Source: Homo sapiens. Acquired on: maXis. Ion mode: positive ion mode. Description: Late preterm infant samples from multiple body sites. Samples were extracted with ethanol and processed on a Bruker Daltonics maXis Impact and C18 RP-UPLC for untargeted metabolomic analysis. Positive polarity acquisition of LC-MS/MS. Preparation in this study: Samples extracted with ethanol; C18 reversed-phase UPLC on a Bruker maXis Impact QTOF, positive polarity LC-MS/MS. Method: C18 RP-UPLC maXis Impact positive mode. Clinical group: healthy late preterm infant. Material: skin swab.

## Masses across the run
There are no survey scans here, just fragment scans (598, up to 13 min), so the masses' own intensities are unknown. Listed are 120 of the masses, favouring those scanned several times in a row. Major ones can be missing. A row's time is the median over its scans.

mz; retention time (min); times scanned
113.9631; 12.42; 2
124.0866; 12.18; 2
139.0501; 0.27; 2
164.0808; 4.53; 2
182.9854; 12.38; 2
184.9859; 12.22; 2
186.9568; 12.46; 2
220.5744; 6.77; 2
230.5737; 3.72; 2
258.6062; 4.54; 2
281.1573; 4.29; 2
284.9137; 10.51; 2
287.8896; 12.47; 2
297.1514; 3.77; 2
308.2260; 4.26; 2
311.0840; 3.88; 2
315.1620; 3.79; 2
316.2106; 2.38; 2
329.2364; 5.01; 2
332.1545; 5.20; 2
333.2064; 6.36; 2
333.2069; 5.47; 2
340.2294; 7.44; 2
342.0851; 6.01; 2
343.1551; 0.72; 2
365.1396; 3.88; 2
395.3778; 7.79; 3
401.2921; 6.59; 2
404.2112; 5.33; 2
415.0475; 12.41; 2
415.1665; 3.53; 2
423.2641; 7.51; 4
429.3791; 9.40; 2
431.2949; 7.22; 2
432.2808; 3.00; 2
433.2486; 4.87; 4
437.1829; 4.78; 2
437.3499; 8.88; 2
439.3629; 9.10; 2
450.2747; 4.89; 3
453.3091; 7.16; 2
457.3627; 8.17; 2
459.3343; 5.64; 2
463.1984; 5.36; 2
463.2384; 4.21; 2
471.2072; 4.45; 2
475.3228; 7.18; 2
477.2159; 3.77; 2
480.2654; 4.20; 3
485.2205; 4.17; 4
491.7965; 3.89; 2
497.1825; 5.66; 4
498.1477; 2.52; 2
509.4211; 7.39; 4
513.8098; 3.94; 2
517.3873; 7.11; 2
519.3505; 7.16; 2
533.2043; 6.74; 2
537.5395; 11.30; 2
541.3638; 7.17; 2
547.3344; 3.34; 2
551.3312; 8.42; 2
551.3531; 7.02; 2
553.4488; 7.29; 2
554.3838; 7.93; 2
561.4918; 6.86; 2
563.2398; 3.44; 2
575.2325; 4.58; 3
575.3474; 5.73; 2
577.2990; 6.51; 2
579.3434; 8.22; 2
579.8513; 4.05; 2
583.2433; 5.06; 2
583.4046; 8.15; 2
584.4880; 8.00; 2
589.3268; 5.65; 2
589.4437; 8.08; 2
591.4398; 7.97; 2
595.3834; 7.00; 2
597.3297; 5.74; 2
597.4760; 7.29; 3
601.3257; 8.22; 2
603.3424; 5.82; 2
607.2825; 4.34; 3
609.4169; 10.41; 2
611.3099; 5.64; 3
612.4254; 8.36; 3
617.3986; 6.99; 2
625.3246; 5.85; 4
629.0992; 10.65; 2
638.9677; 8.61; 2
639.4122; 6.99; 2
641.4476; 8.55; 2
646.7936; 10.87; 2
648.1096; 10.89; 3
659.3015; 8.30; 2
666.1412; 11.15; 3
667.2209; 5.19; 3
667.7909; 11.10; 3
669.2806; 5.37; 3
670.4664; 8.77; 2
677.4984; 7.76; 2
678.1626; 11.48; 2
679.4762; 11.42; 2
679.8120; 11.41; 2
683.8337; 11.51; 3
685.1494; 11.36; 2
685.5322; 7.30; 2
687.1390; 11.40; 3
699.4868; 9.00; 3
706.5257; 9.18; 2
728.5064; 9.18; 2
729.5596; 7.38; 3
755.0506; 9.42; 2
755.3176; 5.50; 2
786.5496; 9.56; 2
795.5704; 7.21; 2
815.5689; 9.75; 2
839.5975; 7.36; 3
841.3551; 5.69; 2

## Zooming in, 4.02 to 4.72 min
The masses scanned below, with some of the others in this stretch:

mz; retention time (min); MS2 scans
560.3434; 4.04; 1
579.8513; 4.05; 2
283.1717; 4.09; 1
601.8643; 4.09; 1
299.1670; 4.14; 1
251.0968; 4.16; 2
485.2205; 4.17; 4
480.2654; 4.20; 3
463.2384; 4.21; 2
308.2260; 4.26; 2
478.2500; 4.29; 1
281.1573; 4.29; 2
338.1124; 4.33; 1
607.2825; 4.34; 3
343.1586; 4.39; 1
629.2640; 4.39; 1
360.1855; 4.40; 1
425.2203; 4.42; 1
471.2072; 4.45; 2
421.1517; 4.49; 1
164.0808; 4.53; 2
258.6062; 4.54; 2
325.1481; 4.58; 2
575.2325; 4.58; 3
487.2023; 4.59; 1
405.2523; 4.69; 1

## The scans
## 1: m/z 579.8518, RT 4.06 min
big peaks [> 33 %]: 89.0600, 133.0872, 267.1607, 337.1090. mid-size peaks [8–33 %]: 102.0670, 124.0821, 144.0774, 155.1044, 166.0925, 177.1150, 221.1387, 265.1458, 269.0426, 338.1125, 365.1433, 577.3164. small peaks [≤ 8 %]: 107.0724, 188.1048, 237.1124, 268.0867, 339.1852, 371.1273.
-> Fragments with one fitting formula: 89.0600 C4H9O2+. Commonly read as 89.0600 (polyethylene glycol unit), though other structures fit. Formula: undetermined. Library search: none.

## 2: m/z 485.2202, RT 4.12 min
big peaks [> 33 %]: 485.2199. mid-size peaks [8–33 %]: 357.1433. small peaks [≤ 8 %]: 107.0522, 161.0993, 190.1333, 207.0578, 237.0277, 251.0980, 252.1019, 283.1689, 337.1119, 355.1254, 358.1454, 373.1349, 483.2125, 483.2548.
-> Best ion formula, uncertain: C25H34NaO8+. This ion alone may not settle the call.

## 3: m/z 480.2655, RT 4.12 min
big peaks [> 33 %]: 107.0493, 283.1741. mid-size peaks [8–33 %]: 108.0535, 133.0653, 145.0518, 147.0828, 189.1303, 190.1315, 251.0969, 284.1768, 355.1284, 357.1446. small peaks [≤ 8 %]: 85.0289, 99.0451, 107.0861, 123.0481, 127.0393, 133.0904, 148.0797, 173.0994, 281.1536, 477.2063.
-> Tentatively OCC1OC(OC(CCCCc2ccc(O)cc2)CCc2ccc(O)cc2)C(O)C(O)C1O or a related isomer (C25H34O8, [M+NH4]+). Confidence 0.68. Likely class: Diarylheptanoids.
Fragment ions: m/z 283.1741 C12H27O7+ (loss of C13H11NO) | m/z 133.0653 C9H9O+ | m/z 127.0393 C6H7O3+ | m/z 107.0493 C7H7O+ | m/z 85.0289 C4H5O2+

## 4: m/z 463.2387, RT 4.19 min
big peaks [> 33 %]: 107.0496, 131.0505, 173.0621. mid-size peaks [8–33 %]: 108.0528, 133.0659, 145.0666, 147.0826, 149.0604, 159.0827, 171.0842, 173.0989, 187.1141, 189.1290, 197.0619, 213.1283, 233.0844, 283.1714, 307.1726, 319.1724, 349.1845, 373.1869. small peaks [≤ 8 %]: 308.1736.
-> Appears at about the same time as scan 3, and the two masses fit one molecule, C25H34O8, as [M+NH4]+ there and [M+H]+ here. Tentatively OCC1OC(OC(CCCCc2ccc(O)cc2)CCc2ccc(O)cc2)C(O)C(O)C1O or a related isomer (C25H34O8, [M+H]+). This scan alone may not settle the call. Confidence 0.51.
Fragment ions: m/z 373.1869 C18H29O8+ (loss of C7H6) | m/z 307.1726 C14H27O7+ (loss of C11H8O) | m/z 283.1714 C19H23O2+ (loss of C6H12O6) | m/z 213.1283 C15H17O+ | m/z 197.0619 C13H9O2+ | m/z 189.1290 C13H17O+ | m/z 187.1141 C13H15O+ | m/z 173.0621 C11H9O2+ | m/z 149.0604 C9H9O2+ | m/z 147.0826 C10H11O+ | m/z 145.0666 C10H9O+ | m/z 133.0659 C9H9O+ | m/z 131.0505 C9H7O+ | m/z 107.0496 C7H7O+

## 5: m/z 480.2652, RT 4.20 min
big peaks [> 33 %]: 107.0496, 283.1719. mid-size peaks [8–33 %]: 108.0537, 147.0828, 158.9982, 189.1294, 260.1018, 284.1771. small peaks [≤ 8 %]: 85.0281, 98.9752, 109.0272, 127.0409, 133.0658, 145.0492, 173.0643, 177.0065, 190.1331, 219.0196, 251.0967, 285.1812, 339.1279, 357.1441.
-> Tentatively OCC1OC(OC(CCCCc2ccc(O)cc2)CCc2ccc(O)cc2)C(O)C(O)C1O or a related isomer (C25H34O8, [M+NH4]+). Confidence 0.68. Likely class: Diarylheptanoids.
Fragment ions: m/z 283.1719 C19H23O2+ (loss of C6H15NO6) | m/z 189.1294 C13H17O+ | m/z 145.0492 C6H9O4+ | m/z 133.0658 C9H9O+ | m/z 107.0496 C7H7O+

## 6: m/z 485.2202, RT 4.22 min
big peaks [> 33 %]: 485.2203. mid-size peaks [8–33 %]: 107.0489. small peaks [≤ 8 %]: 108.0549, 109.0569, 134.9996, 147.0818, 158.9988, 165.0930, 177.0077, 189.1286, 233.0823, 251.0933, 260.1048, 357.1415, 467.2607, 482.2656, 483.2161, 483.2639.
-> Comes out with scan 3, and together they fit one molecule, C25H34O8, as [M+NH4]+ there and [M+Na]+ here. So this ion is probably C25H34NaO8+.

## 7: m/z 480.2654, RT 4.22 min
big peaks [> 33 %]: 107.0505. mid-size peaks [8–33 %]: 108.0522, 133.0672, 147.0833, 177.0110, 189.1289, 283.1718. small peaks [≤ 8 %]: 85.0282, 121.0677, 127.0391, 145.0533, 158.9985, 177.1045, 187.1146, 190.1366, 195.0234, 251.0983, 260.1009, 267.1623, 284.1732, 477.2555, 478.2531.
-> Tentatively OCC1OC(OC(CCCCc2ccc(O)cc2)CCc2ccc(O)cc2)C(O)C(O)C1O or a related isomer (C25H34O8, [M+NH4]+). Confidence 0.68. Likely class: Diarylheptanoids.
Fragment ions: m/z 283.1718 C19H23O2+ (loss of C6H15NO6) | m/z 189.1289 C13H17O+ | m/z 107.0505 C7H7O+

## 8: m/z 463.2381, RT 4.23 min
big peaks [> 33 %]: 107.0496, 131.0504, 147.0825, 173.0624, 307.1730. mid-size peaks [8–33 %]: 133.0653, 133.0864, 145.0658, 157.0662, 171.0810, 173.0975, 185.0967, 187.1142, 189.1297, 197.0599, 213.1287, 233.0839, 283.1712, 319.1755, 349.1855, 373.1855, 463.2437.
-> Elutes with scan 3, and the two masses fit one molecule, C25H34O8, as [M+NH4]+ there and [M+H]+ here. Tentatively OCC1OC(OC(CCCCc2ccc(O)cc2)CCc2ccc(O)cc2)C(O)C(O)C1O or a related isomer (C25H34O8, [M+H]+). This scan alone may not settle the call. Confidence 0.57.
Fragment ions: m/z 373.1855 C18H29O8+ (loss of C7H6) | m/z 349.1855 C16H29O8+ (loss of C9H6) | m/z 319.1755 C15H27O7+ (loss of C10H8O) | m/z 307.1730 C14H27O7+ (loss of C11H8O) | m/z 283.1712 C19H23O2+ (loss of C6H12O6) | m/z 233.0839 C13H13O4+ | m/z 213.1287 C15H17O+ | m/z 197.0599 C13H9O2+ | m/z 189.1297 C13H17O+ | m/z 187.1142 C13H15O+ | m/z 185.0967 C13H13O+ | m/z 173.0975 C12H13O+ | m/z 171.0810 C12H11O+ | m/z 157.0662 C11H9O+ | m/z 147.0825 C10H11O+ | m/z 145.0658 C10H9O+ | m/z 133.0864 C6H13O3+ | m/z 133.0653 C9H9O+ | m/z 131.0504 C9H7O+ | m/z 107.0496 C7H7O+

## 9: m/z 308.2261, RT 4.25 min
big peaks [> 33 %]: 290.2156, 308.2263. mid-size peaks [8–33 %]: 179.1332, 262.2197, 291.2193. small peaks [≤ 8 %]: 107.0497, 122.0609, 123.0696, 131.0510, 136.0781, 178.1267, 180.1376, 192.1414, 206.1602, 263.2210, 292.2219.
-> Composition C18H30NO3+; not identified further. This scan alone may not settle the call.

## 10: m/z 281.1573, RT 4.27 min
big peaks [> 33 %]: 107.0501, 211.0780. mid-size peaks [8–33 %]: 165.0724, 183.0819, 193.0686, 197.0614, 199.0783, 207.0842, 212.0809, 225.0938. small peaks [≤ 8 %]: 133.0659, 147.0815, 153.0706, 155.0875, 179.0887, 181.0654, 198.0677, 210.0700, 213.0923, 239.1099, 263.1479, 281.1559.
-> C19H21O2+; most likely C19H20O2 as [M+H]+. No structure assigned. Confidence 0.77.
Fragment ions: m/z 281.1559 C19H21O2+ precursor | m/z 239.1099 C16H15O2+ (loss of C3H6) | m/z 225.0938 C15H13O2+ (loss of C4H8) | m/z 213.0923 C14H13O2+ (loss of C5H8) | m/z 211.0780 C14H11O2+ (loss of C5H10) | m/z 197.0614 C13H9O2+ (loss of C6H12) | m/z 183.0819 C13H11O+ (loss of C6H10O) | m/z 181.0654 C13H9O+ (loss of C6H12O) | m/z 155.0875 C12H11+ (loss of C7H10O2) | m/z 147.0815 C10H11O+ (loss of C9H10O) | m/z 133.0659 C9H9O+ (loss of C10H12O) | m/z 107.0501 C7H7O+ (loss of C12H14O)

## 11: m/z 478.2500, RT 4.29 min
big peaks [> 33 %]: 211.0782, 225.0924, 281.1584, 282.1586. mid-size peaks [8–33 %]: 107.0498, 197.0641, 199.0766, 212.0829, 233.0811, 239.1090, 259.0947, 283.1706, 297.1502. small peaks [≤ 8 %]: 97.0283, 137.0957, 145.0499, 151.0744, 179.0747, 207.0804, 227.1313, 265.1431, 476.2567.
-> Best ion formula, uncertain: C25H36NO8+. This scan alone may not settle the call. Confidence 0.78.
Fragment ions: m/z 297.1502 C19H21O3+ (loss of C6H15NO5) | m/z 283.1706 C19H23O2+ (loss of C6H13NO6) | m/z 282.1586 C11H24NO7+ (loss of C14H12O) | m/z 281.1584 C12H25O7+ (loss of C13H11NO) | m/z 265.1431 C15H21O4+ | m/z 259.0947 C15H15O4+ | m/z 239.1090 C16H15O2+ | m/z 233.0811 C13H13O4+ | m/z 225.0924 C15H13O2+ | m/z 211.0782 C14H11O2+ | m/z 207.0804 C15H11O+ | m/z 199.0766 C13H11O2+ | m/z 197.0641 C6H13O7+ | m/z 151.0744 C9H11O2+ | m/z 145.0499 C6H9O4+ | m/z 137.0957 C9H13O+ | m/z 107.0498 C7H7O+ | m/z 97.0283 C5H5O2+

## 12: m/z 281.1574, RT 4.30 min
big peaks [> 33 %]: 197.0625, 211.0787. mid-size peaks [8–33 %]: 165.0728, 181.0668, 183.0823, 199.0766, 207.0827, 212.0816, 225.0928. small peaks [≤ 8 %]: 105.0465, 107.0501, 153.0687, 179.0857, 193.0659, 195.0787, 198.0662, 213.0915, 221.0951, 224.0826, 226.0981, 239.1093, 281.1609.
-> Best ion formula, uncertain: C19H21O2+. This scan alone may not settle the call. Some main peaks are unassigned, so the spectrum may be mixed.

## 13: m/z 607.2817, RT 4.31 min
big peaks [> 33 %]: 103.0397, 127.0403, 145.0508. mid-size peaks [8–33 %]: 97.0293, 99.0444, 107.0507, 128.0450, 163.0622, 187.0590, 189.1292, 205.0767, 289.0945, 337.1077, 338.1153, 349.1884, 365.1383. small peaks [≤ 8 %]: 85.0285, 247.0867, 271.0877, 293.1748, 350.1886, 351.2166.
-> C31H43O12+; most likely C31H42O12 as [M+H]+. No structure assigned. This scan alone may not settle the call. Confidence 0.83.
Candidates for C31H42O12 [M+H]+, with the chance of each: CC(O)(CC(=O)O)CC(=O)OCC1OC(OC(CCCCc2ccc(O)cc2)CCc2ccc(O)cc2)C(O)C(O)C1O (in silico): 0.11 | other: 0.89
Fragment ions: m/z 351.2166 C20H31O5+ | m/z 349.1884 C16H29O8+ | m/z 293.1748 C17H25O4+ | m/z 289.0945 C12H17O8+ | m/z 189.1292 C13H17O+ | m/z 187.0590 C8H11O5+ | m/z 163.0622 C6H11O5+ | m/z 145.0508 C6H9O4+ | m/z 127.0403 C6H7O3+ | m/z 107.0507 C7H7O+ | m/z 103.0397 C4H7O3+ | m/z 99.0444 C5H7O2+ | m/z 97.0293 C5H5O2+ | m/z 85.0285 C4H5O2+

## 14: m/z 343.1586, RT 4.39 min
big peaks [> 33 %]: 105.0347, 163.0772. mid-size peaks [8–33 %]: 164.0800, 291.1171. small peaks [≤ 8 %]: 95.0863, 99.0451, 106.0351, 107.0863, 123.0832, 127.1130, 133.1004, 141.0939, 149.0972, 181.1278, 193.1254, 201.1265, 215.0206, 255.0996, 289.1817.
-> [M+H]+ of C20H22O5; probably Di(propylene glycol) dibenzoate, CC(COCC(C)OC(=O)c1ccccc1)OC(=O)c1ccccc1 or a near isomer. This scan alone may not settle the call. Confidence 0.71.
Candidates for C20H22O5 [M+H]+, with the chance of each: Di(propylene glycol) dibenzoate, CC(COCC(C)OC(=O)c1ccccc1)OC(=O)c1ccccc1: 0.44 | 2-(2-benzoyloxypropoxy)propyl benzoate, CC(COC(=O)c1ccccc1)OCC(C)OC(=O)c1ccccc1: 0.14 | 3-(3-benzoyloxypropoxy)propyl benzoate, O=C(OCCCOCCCOC(=O)c1ccccc1)c1ccccc1: 0.11 | 2-(1-benzoyloxypropan-2-yloxy)propyl benzoate, CC(COC(=O)c1ccccc1)OC(C)COC(=O)c1ccccc1: 0.04 | other: 0.27
Fragment ions: m/z 255.0996 C16H15O3+ (loss of C4H8O2) | m/z 201.1265 C14H17O+ (loss of C6H6O4) | m/z 163.0772 C10H11O2+ (loss of C10H12O3) | m/z 149.0972 C10H13O+ (loss of C10H10O4) | m/z 133.1004 C10H13+ | m/z 127.1130 C8H15O+ | m/z 107.0863 C8H11+ | m/z 105.0347 C7H5O+ | m/z 99.0451 C5H7O2+ | m/z 95.0863 C7H11+

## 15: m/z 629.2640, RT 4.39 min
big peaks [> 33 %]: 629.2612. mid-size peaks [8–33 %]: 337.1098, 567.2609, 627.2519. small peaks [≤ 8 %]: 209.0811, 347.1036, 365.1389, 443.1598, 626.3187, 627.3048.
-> Comes out with scan 13, and the two masses fit one molecule, C31H42O12, as [M+H]+ there and [M+Na]+ here. The ion is then C31H42NaO12+.
Fragment ions: m/z 629.2612 C31H42NaO12+ precursor | m/z 567.2609 C30H40NaO9+ (loss of CH2O3) | m/z 443.1598 C20H27O11+ (loss of C11H15NaO)

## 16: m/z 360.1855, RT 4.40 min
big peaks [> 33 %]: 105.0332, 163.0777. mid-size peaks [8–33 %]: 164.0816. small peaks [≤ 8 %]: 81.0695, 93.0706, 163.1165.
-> Elutes with scan 14, and the two masses fit one molecule, C20H22O5, as [M+H]+ there and [M+NH4]+ here. The ion is then C20H26NO5+.

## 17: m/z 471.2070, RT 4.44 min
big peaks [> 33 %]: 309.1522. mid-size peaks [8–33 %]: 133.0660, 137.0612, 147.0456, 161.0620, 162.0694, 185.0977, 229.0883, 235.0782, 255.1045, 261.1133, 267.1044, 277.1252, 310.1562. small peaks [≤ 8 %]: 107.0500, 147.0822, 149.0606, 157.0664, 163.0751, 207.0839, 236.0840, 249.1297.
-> Best ion formula, uncertain: C26H31O8+.

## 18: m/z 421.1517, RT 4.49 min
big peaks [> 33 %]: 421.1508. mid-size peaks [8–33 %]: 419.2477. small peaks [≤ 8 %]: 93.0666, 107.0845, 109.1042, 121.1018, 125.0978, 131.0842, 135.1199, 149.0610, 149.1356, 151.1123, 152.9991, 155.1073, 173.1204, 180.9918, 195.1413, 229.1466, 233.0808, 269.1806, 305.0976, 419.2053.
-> Best ion formula, uncertain: C19H26NaO9+. This scan alone may not settle the call.

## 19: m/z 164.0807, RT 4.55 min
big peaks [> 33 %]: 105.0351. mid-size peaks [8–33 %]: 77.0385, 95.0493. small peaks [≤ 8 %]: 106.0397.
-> Composition C10H11O2+; not identified further. The selected precursor is its M+1 isotope peak. Confidence 0.91.

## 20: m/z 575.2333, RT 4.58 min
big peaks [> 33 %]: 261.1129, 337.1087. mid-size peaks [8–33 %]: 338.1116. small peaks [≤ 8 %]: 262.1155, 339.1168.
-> Best ion formula, uncertain: C31H36NaO9+. Confidence 0.60.

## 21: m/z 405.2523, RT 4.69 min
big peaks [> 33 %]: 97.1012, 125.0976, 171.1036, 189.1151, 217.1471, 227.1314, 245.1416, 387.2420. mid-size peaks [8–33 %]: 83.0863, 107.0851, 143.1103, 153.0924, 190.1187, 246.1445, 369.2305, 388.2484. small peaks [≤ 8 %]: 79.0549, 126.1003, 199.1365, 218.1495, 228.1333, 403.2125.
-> Best ion formula, uncertain: C20H37O8+.
Fragment ions: m/z 387.2420 C20H35O7+ (loss of H2O) | m/z 369.2305 C20H33O6+ (loss of 2 H2O) | m/z 245.1416 C12H21O5+ (loss of C8H16O3) | m/z 171.1036 C9H15O3+ | m/z 153.0924 C9H13O2+ | m/z 125.0976 C8H13O+ | m/z 107.0851 C8H11+ | m/z 97.1012 C7H13+ | m/z 83.0863 C6H11+ | m/z 79.0549 C6H7+

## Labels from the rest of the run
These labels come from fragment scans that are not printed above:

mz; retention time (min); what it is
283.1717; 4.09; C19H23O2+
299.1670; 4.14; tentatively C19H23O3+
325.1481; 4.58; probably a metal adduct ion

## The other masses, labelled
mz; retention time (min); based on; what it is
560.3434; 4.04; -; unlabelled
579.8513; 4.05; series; probably a PEG-type polymer or detergent, in a series 44.026 Da apart in neutral mass
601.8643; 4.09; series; probably a PEG-type polymer or detergent, in a series 44.026 Da apart in neutral mass
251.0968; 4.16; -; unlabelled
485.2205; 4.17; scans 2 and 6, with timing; probably [M+Na]+ of the molecule that gives 463.2384 (C25H34O8)
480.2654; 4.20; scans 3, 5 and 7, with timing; probably [M+NH4]+ of the molecule that gives 463.2384 (C25H34O8)
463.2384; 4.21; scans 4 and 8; tentatively OCC1OC(OC(CCCCc2ccc(O)cc2)CCc2ccc(O)cc2)C(O)C(O)C1O or an isomer, C25H34O8 [M+H]+
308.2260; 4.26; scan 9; probably C18H30NO3+
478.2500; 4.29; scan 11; tentatively C25H36NO8+
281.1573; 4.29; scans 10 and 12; probably C19H20O2 [M+H]+
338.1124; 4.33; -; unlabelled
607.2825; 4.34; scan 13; probably C31H42O12 [M+H]+
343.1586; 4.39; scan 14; likely Di(propylene glycol) dibenzoate or an isomer, C20H22O5 [M+H]+, usually a lab contaminant
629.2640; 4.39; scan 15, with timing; probably [M+Na]+ of the molecule that gives 607.2825 (C31H42O12)
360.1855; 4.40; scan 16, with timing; probably [M+NH4]+ of the molecule that gives 343.1586 (likely Di(propylene glycol) dibenzoate or an isomer), usually a lab contaminant
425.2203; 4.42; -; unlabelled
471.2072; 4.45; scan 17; tentatively C26H31O8+
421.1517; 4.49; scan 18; tentatively C19H26NaO9+
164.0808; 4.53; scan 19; perhaps an isotope peak of C10H11O2+
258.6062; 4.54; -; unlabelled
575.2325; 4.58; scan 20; tentatively C31H36NaO9+
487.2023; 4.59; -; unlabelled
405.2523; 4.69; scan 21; tentatively C20H37O8+

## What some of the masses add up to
- At 4.21 min, 3 masses probably come from one molecule, tentatively OCC1OC(OC(CCCCc2ccc(O)cc2)CCc2ccc(O)cc2)C(O)C(O)C1O or an isomer (C25H34O8): 463.2384 [M+H]+, 485.2205 [M+Na]+ and 480.2654 [M+NH4]+.
- At 4.34 min, 2 masses probably come from one molecule, C31H42O12: 607.2825 [M+H]+ and 629.2640 [M+Na]+.
- At 4.39 min, 2 masses probably come from one molecule, likely Di(propylene glycol) dibenzoate or an isomer (C20H22O5), usually a lab contaminant: 343.1586 [M+H]+ and 360.1855 [M+NH4]+.